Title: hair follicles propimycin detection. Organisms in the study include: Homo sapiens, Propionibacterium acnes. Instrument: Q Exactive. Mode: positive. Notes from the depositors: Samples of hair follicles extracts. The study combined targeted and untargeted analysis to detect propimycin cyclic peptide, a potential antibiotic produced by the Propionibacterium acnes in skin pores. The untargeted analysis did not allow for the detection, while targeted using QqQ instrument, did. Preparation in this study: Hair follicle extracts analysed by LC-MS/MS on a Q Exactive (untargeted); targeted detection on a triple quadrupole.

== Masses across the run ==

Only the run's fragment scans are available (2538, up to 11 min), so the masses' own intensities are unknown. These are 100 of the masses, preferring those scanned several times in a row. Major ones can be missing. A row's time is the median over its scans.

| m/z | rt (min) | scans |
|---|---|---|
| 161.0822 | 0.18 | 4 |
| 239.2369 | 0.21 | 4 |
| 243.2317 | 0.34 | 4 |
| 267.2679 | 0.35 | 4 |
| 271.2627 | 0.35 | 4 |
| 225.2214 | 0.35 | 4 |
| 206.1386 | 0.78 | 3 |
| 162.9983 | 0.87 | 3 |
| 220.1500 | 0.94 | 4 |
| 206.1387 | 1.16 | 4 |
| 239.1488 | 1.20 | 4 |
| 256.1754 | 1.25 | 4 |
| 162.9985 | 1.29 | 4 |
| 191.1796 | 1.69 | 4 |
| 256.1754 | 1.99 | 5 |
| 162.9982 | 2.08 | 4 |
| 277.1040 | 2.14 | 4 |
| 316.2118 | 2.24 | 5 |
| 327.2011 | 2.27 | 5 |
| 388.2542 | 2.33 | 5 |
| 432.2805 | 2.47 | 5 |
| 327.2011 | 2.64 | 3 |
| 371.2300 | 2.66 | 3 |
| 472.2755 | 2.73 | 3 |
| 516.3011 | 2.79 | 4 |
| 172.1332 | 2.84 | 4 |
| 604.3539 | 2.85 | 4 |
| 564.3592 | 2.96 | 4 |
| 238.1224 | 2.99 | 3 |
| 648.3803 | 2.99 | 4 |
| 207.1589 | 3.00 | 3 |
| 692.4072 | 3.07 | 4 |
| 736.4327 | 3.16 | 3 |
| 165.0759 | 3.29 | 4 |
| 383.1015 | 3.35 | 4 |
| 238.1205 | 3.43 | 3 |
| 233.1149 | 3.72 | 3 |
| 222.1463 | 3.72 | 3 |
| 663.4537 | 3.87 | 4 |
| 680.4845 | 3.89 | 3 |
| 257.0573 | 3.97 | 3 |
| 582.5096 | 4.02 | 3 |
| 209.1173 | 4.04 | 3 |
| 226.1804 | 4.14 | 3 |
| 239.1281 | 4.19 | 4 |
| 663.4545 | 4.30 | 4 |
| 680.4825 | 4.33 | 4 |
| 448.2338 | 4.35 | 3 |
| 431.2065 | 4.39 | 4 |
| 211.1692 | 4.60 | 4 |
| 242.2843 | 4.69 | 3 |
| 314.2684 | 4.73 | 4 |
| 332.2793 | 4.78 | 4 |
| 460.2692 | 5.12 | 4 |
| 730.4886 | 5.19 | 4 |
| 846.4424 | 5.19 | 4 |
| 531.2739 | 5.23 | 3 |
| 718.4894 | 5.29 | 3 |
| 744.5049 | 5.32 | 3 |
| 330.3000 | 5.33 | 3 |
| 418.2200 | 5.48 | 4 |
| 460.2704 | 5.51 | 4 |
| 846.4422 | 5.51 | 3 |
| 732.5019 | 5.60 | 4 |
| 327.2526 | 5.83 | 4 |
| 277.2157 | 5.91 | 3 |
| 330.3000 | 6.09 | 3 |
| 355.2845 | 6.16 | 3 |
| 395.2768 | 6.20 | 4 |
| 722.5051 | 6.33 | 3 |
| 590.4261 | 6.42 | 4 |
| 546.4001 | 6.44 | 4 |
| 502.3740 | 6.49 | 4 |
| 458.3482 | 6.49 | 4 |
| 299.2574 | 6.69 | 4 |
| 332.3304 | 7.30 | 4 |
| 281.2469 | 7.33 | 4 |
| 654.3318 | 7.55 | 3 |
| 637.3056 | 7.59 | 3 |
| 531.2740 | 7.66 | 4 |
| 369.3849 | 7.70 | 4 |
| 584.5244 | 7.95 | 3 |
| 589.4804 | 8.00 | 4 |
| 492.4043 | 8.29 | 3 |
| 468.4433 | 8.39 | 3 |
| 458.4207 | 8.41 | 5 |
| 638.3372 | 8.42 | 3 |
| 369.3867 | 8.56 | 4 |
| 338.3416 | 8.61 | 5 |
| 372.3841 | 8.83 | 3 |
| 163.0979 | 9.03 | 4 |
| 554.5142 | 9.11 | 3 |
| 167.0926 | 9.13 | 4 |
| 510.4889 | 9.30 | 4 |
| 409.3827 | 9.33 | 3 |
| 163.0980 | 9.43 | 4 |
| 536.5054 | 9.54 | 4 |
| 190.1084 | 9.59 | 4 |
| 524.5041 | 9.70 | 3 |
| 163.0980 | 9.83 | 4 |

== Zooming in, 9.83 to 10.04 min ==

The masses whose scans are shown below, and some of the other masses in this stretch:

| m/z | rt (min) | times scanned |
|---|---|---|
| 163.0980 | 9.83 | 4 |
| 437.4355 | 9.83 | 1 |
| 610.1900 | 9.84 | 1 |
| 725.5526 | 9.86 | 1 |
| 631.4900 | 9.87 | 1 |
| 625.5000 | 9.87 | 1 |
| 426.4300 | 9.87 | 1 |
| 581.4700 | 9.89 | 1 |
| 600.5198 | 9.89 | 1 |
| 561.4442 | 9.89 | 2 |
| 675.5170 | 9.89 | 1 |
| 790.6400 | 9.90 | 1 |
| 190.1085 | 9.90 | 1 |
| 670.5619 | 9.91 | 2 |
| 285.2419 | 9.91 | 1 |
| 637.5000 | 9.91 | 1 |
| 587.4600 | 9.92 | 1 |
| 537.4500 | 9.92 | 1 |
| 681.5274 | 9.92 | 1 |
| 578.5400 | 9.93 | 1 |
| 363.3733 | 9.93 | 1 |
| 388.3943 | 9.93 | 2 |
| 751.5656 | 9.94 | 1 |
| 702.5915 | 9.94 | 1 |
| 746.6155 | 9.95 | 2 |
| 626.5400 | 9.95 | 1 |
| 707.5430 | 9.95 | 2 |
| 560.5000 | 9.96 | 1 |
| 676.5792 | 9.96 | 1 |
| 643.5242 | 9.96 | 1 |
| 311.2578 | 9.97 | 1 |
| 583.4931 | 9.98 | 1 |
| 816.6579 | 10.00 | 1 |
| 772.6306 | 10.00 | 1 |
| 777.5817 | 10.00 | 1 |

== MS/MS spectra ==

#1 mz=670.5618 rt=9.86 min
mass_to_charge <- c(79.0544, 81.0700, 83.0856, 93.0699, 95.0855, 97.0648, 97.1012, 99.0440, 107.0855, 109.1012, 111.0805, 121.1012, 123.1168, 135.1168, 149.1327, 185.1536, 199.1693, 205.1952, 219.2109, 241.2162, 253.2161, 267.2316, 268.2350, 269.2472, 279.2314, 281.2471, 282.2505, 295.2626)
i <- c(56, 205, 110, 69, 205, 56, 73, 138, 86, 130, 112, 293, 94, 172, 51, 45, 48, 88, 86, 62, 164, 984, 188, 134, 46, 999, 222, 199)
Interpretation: Ion formula probably C39H76NO7+.
Peak formulas, by exact mass:
- m/z 79.0544 C6H7+
- m/z 81.0700 C6H9+
- m/z 83.0856 C6H11+
- m/z 93.0699 C7H9+
- m/z 95.0855 C7H11+
- m/z 97.0648 C6H9O+
- m/z 97.1012 C7H13+
- m/z 99.0440 C5H7O2+
- m/z 107.0855 C8H11+
- m/z 109.1012 C8H13+
- m/z 111.0805 C7H11O+
- m/z 149.1327 C11H17+
- m/z 185.1536 C11H21O2+
- m/z 199.1693 C12H23O2+
- m/z 205.1952 C15H25+
- m/z 219.2109 C16H27+
- m/z 241.2162 C15H29O2+
- m/z 253.2161 C16H29O2+
- m/z 267.2316 C17H31O2+
- m/z 269.2472 C17H33O2+
- m/z 279.2314 C18H31O2+
- m/z 281.2471 C18H33O2+
- m/z 295.2626 C19H35O2+

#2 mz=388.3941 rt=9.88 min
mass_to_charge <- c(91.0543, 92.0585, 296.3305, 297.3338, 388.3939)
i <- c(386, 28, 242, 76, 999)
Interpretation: N-Benzyldimethylstearyl ammonium, CCCCCCCCCCCCCCCCCC[N+](C)(C)Cc1ccccc1 or a close isomer (C27H50N, [M]+).
Peak formulas, by exact mass:
- m/z 91.0543 C7H7+
- m/z 296.3305 C20H42N+ (C7H8 lost)
- m/z 388.3939 C27H50N+ (precursor)

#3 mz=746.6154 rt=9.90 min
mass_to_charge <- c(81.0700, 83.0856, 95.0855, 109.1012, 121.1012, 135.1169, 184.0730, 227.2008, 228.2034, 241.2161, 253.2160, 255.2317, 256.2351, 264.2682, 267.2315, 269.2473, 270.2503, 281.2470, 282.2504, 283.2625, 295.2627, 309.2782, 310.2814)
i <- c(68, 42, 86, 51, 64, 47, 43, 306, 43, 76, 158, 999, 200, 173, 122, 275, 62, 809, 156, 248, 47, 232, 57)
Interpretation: Candidate ion formulas, none certain: C42H84NO9+, score 0.67; C41H85N3O6P+, score 0.19. If right, neutral C42H83NO9, [M+H]+. Under C42H84NO9+: fragments: 309.2782 C20H37O2+, 295.2627 C19H35O2+, 283.2625 C18H35O2+, 281.2470 C18H33O2+, 269.2473 C17H33O2+, 267.2315 C17H31O2+, 264.2682 C18H34N+, 255.2317 C16H31O2+, 253.2160 C16H29O2+, 241.2161 C15H29O2+, 227.2008 C14H27O2+, 109.1012 C8H13+, 95.0855 C7H11+, 83.0856 C6H11+, 81.0700 C6H9+.

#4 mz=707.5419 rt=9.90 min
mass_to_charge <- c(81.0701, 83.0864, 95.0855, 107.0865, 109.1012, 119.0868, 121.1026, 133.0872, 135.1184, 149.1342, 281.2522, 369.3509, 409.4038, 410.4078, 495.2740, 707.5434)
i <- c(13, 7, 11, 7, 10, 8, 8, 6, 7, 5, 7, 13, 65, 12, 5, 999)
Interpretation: Fragments with one fitting formula: 109.1012 C8H13+, 95.0855 C7H11+, 83.0864 C6H11+, 81.0701 C6H9+.

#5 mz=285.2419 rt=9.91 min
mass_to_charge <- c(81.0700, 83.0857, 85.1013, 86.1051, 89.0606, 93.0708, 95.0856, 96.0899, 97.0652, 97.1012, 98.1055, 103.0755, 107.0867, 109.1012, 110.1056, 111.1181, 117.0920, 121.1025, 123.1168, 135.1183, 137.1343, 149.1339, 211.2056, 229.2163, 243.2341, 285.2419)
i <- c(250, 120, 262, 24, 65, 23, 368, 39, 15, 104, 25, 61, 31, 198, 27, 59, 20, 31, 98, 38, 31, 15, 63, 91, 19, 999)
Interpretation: A weak lead: MG 14:0, C17H34O4, [M+H-H2O]+.
Peak formulas, by exact mass:
- m/z 81.0700 C6H9+
- m/z 83.0857 C6H11+
- m/z 85.1013 C6H13+
- m/z 93.0708 C7H9+
- m/z 95.0856 C7H11+ (C10H22O3 lost)
- m/z 97.0652 C6H9O+ (C11H24O2 lost)
- m/z 97.1012 C7H13+ (C10H20O3 lost)
- m/z 103.0755 C5H11O2+ (C12H22O lost)
- m/z 109.1012 C8H13+ (C9H20O3 lost)
- m/z 211.2056 C14H27O+ (C3H6O2 lost)
- m/z 229.2163 C14H29O2+ (C3H4O lost)
- m/z 285.2419 C17H33O3+ (precursor)

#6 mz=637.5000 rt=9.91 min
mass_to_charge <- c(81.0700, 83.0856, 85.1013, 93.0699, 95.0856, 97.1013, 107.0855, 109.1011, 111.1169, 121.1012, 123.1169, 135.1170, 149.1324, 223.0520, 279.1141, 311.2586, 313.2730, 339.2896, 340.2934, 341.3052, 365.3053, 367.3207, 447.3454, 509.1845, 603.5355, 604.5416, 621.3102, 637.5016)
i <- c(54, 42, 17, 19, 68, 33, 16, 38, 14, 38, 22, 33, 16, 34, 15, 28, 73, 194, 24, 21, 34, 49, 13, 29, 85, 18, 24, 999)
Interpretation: Fragments with one fitting formula: 149.1324 C11H17+, 111.1169 C8H15+, 109.1011 C8H13+, 107.0855 C8H11+, 97.1013 C7H13+, 95.0856 C7H11+, 93.0699 C7H9+, 85.1013 C6H13+, 83.0856 C6H11+, 81.0700 C6H9+.

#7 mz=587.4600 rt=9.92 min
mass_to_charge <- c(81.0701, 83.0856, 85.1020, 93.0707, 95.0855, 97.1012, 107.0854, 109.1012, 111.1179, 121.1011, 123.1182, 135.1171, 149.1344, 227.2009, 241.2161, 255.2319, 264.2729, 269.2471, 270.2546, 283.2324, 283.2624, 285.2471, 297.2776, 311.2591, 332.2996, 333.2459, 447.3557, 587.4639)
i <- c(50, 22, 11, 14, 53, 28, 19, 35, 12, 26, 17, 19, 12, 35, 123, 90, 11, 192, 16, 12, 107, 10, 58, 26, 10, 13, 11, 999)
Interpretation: Fragments with one fitting formula: 109.1012 C8H13+, 107.0854 C8H11+, 97.1012 C7H13+, 95.0855 C7H11+, 93.0707 C7H9+, 85.1020 C6H13+, 83.0856 C6H11+, 81.0701 C6H9+.

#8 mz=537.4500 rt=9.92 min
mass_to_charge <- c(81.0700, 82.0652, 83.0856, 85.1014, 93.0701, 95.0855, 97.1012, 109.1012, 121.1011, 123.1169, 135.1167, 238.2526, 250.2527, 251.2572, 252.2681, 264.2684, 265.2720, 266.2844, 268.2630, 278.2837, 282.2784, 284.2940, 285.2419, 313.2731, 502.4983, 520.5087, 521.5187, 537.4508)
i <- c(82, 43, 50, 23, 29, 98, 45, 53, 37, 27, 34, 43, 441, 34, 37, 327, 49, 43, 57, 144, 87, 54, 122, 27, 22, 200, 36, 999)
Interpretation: Fragments with one fitting formula: 109.1012 C8H13+, 97.1012 C7H13+, 95.0855 C7H11+, 93.0701 C7H9+, 85.1014 C6H13+, 83.0856 C6H11+, 82.0652 C5H8N+, 81.0700 C6H9+.

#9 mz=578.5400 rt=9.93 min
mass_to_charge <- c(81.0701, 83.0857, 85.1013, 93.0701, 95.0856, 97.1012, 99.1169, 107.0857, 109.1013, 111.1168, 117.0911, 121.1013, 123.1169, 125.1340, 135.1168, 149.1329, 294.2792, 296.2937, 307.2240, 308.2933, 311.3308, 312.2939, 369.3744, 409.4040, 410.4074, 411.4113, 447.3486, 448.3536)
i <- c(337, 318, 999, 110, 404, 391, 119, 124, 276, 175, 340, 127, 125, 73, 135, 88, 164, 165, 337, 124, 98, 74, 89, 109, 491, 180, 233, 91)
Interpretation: Fragments with one fitting formula: 149.1329 C11H17+, 117.0911 C6H13O2+, 111.1168 C8H15+, 109.1013 C8H13+, 107.0857 C8H11+, 99.1169 C7H15+, 97.1012 C7H13+, 95.0856 C7H11+, 93.0701 C7H9+, 85.1013 C6H13+, 83.0857 C6H11+, 81.0701 C6H9+.

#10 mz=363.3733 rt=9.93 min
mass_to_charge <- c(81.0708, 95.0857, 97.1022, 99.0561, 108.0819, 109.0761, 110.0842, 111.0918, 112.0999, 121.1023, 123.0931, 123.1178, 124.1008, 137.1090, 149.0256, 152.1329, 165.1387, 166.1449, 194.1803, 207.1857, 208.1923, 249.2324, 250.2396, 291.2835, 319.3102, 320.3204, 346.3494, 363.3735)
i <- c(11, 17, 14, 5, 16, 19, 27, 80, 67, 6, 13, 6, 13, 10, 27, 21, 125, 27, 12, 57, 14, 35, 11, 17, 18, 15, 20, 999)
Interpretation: Ion formula C24H47N2+; adduct and structure open.
Peak formulas, by exact mass:
- m/z 81.0708 C6H9+
- m/z 95.0857 C7H11+
- m/z 109.0761 C6H9N2+
- m/z 111.0918 C6H11N2+
- m/z 165.1387 C10H17N2+ (C14H30 lost)
- m/z 207.1857 C13H23N2+ (C11H24 lost)
- m/z 249.2324 C16H29N2+ (C8H18 lost)
- m/z 319.3102 C21H39N2+ (C3H8 lost)
- m/z 363.3735 C24H47N2+ (precursor)
Ranked candidates:
- 2-[(7S)-octadecan-7-yl]-3-propyl-1H-imidazol-3-ium, CCCCCCCCCCCC(CCCCCC)c1[nH]cc[n+]1CCC as [M]+ 14%
- 2,4,5-tris(2-methylhexan-2-yl)-1H-imidazole, CCCCC(C)(C)c1nc(C(C)(C)CCCC)c(C(C)(C)CCCC)[nH]1 as [M+H]+ 8%
- 2-henicos-1-enyl-4,5-dihydro-1H-imidazole, CCCCCCCCCCCCCCCCCCCC=CC1=NCCN1 as [M+H]+ 3%
- other 75%

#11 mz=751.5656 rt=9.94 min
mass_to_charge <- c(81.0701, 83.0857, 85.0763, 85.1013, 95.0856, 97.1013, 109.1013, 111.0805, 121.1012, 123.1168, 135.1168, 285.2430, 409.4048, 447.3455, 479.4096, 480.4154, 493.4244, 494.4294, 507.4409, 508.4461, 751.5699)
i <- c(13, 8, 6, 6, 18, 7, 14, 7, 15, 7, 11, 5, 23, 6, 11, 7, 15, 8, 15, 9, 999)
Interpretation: Fragments with one fitting formula: 111.0805 C7H11O+, 109.1013 C8H13+, 97.1013 C7H13+, 95.0856 C7H11+, 85.1013 C6H13+, 85.0763 C4H9N2+, 83.0857 C6H11+, 81.0701 C6H9+. Candidate ion formulas, none certain: C51H75O4+, score 0.24.

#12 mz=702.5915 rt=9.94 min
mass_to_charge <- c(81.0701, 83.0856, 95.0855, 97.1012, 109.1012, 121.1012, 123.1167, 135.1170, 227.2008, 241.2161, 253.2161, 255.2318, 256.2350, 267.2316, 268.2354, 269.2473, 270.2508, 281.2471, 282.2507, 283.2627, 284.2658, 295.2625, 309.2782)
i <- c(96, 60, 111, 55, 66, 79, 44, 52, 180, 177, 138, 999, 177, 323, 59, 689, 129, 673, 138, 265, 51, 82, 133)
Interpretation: Fragments with one fitting formula: 109.1012 C8H13+, 97.1012 C7H13+, 95.0855 C7H11+, 83.0856 C6H11+, 81.0701 C6H9+. Candidate ion formulas, none certain: C40H80NO8+, score 0.17.

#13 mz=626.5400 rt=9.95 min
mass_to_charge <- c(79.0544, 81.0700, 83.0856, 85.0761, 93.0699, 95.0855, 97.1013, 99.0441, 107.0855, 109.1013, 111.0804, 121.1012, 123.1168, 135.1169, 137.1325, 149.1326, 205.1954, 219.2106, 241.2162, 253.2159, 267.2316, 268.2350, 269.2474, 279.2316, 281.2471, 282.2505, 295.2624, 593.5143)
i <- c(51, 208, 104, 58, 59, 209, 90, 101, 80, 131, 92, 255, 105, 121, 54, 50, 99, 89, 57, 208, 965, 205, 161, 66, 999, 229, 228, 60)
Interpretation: Fragments with one fitting formula: 137.1325 C10H17+, 109.1013 C8H13+, 107.0855 C8H11+, 97.1013 C7H13+, 95.0855 C7H11+, 93.0699 C7H9+, 85.0761 C4H9N2+, 83.0856 C6H11+, 81.0700 C6H9+, 79.0544 C6H7+.

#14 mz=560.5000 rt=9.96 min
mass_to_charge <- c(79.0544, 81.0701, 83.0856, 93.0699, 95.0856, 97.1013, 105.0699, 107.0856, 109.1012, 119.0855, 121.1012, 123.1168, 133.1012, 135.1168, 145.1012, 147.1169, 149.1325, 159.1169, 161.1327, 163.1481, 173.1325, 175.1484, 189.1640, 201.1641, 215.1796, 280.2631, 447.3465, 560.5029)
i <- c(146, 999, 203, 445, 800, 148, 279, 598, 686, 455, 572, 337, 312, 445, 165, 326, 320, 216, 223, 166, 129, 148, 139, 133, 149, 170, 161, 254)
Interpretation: Ion formula probably C36H66NO3+.
Peak formulas, by exact mass:
- m/z 79.0544 C6H7+
- m/z 81.0701 C6H9+
- m/z 83.0856 C6H11+
- m/z 93.0699 C7H9+
- m/z 95.0856 C7H11+
- m/z 97.1013 C7H13+
- m/z 105.0699 C8H9+
- m/z 107.0856 C8H11+
- m/z 109.1012 C8H13+
- m/z 119.0855 C9H11+
- m/z 133.1012 C10H13+
- m/z 145.1012 C11H13+
- m/z 147.1169 C11H15+
- m/z 149.1325 C11H17+
- m/z 159.1169 C12H15+
- m/z 161.1327 C12H17+
- m/z 163.1481 C12H19+
- m/z 173.1325 C13H17+
- m/z 175.1484 C13H19+
- m/z 189.1640 C14H21+
- m/z 201.1641 C15H21+
- m/z 215.1796 C16H23+
- m/z 280.2631 C18H34NO+
- m/z 560.5029 C36H66NO3+ (precursor)

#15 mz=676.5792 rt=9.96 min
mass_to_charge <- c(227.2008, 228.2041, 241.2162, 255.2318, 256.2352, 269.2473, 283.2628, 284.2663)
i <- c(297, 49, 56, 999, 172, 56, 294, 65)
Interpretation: Candidate ion formulas, none certain: C42H79NO3P+, score 0.15.

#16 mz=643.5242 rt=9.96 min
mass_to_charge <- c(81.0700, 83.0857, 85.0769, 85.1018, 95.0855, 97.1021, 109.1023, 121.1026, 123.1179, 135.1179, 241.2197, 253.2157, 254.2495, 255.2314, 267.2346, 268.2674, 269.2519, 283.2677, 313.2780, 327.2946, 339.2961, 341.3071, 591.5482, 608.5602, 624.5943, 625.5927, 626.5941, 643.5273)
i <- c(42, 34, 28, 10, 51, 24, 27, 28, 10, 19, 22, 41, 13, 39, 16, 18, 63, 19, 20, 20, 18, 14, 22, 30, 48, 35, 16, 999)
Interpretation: Ion formula probably C39H72NaO5+. This scan alone may not settle the call.

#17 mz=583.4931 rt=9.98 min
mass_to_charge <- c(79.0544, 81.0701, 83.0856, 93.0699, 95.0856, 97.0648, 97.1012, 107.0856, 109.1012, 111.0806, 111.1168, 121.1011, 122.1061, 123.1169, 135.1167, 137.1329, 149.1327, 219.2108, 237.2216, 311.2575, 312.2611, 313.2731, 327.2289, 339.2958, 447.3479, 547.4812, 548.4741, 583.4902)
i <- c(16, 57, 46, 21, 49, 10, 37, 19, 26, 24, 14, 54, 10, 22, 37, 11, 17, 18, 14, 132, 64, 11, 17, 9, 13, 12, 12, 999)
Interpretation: Ion formula probably C35H67O6+. Another ion of the same compound would help confirm this.
Peak formulas, by exact mass:
- m/z 79.0544 C6H7+
- m/z 81.0701 C6H9+
- m/z 83.0856 C6H11+
- m/z 93.0699 C7H9+
- m/z 95.0856 C7H11+
- m/z 97.0648 C6H9O+
- m/z 97.1012 C7H13+
- m/z 107.0856 C8H11+
- m/z 109.1012 C8H13+
- m/z 111.0806 C7H11O+
- m/z 111.1168 C8H15+
- m/z 137.1329 C10H17+
- m/z 149.1327 C11H17+
- m/z 219.2108 C16H27+
- m/z 237.2216 C16H29O+
- m/z 311.2575 C19H35O3+
- m/z 313.2731 C19H37O3+
- m/z 583.4902 C35H67O6+ (precursor)

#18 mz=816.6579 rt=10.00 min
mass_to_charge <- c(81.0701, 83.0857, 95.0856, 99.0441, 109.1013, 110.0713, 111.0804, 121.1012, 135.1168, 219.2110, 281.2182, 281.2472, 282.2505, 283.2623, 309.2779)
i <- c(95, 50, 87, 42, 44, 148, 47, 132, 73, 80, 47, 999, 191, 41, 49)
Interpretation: Fragments with one fitting formula: 95.0856 C7H11+, 83.0857 C6H11+, 81.0701 C6H9+.

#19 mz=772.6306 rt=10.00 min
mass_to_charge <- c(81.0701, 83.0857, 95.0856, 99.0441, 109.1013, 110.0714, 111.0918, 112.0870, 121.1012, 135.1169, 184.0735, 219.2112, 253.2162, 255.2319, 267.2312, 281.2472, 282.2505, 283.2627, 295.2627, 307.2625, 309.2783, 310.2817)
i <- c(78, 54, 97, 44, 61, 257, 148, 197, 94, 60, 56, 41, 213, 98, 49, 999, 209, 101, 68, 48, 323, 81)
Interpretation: Fragments with one fitting formula: 111.0918 C6H11N2+, 109.1013 C8H13+, 95.0856 C7H11+, 83.0857 C6H11+, 81.0701 C6H9+.

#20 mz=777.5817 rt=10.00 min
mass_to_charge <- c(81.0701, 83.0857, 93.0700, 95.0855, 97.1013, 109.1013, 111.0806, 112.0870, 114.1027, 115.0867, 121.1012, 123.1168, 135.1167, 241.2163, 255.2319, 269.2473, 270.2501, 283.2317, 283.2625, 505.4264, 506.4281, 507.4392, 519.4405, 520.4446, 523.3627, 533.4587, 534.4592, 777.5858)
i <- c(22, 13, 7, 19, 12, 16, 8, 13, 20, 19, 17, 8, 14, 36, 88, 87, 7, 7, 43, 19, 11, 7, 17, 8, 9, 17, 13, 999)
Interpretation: Fragments with one fitting formula: 115.0867 C5H11N2O+, 111.0806 C7H11O+, 109.1013 C8H13+, 97.1013 C7H13+, 95.0855 C7H11+, 93.0700 C7H9+, 83.0857 C6H11+, 81.0701 C6H9+.

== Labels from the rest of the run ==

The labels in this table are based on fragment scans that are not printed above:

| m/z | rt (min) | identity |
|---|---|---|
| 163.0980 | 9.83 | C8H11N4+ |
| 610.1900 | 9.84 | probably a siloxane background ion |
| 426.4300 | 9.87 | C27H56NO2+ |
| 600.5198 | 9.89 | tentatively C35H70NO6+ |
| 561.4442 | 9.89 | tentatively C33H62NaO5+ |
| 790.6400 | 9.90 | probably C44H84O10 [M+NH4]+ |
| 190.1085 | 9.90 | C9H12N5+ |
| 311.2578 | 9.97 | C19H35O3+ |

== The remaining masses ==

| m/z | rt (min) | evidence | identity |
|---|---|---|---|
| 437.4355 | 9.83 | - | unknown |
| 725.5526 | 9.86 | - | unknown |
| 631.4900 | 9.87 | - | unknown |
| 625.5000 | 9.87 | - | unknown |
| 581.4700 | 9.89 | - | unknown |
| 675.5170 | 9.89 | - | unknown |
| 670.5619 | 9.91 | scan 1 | tentatively C39H76NO7+ |
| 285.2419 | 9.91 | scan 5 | tentatively MG 14:0, C17H34O4 [M+H-H2O]+ |
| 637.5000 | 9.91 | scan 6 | unknown |
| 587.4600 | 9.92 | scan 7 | unknown |
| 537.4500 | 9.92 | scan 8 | unknown |
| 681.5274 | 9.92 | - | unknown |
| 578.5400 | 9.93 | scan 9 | unknown |
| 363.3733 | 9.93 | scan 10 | C24H47N2+ |
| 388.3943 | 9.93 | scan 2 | N-Benzyldimethylstearyl ammonium or an isomer, C27H50N [M]+, usually a lab contaminant |
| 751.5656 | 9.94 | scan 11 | unknown |
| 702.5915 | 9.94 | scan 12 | unknown |
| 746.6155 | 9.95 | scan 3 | unknown |
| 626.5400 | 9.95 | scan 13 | unknown |
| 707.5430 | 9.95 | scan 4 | unknown |
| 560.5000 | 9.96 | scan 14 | tentatively C36H66NO3+ |
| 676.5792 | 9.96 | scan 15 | unknown |
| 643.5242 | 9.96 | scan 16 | tentatively C39H72NaO5+ |
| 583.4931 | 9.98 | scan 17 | tentatively C35H67O6+ |
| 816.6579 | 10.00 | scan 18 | unknown |
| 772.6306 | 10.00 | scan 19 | unknown |
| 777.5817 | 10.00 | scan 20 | unknown |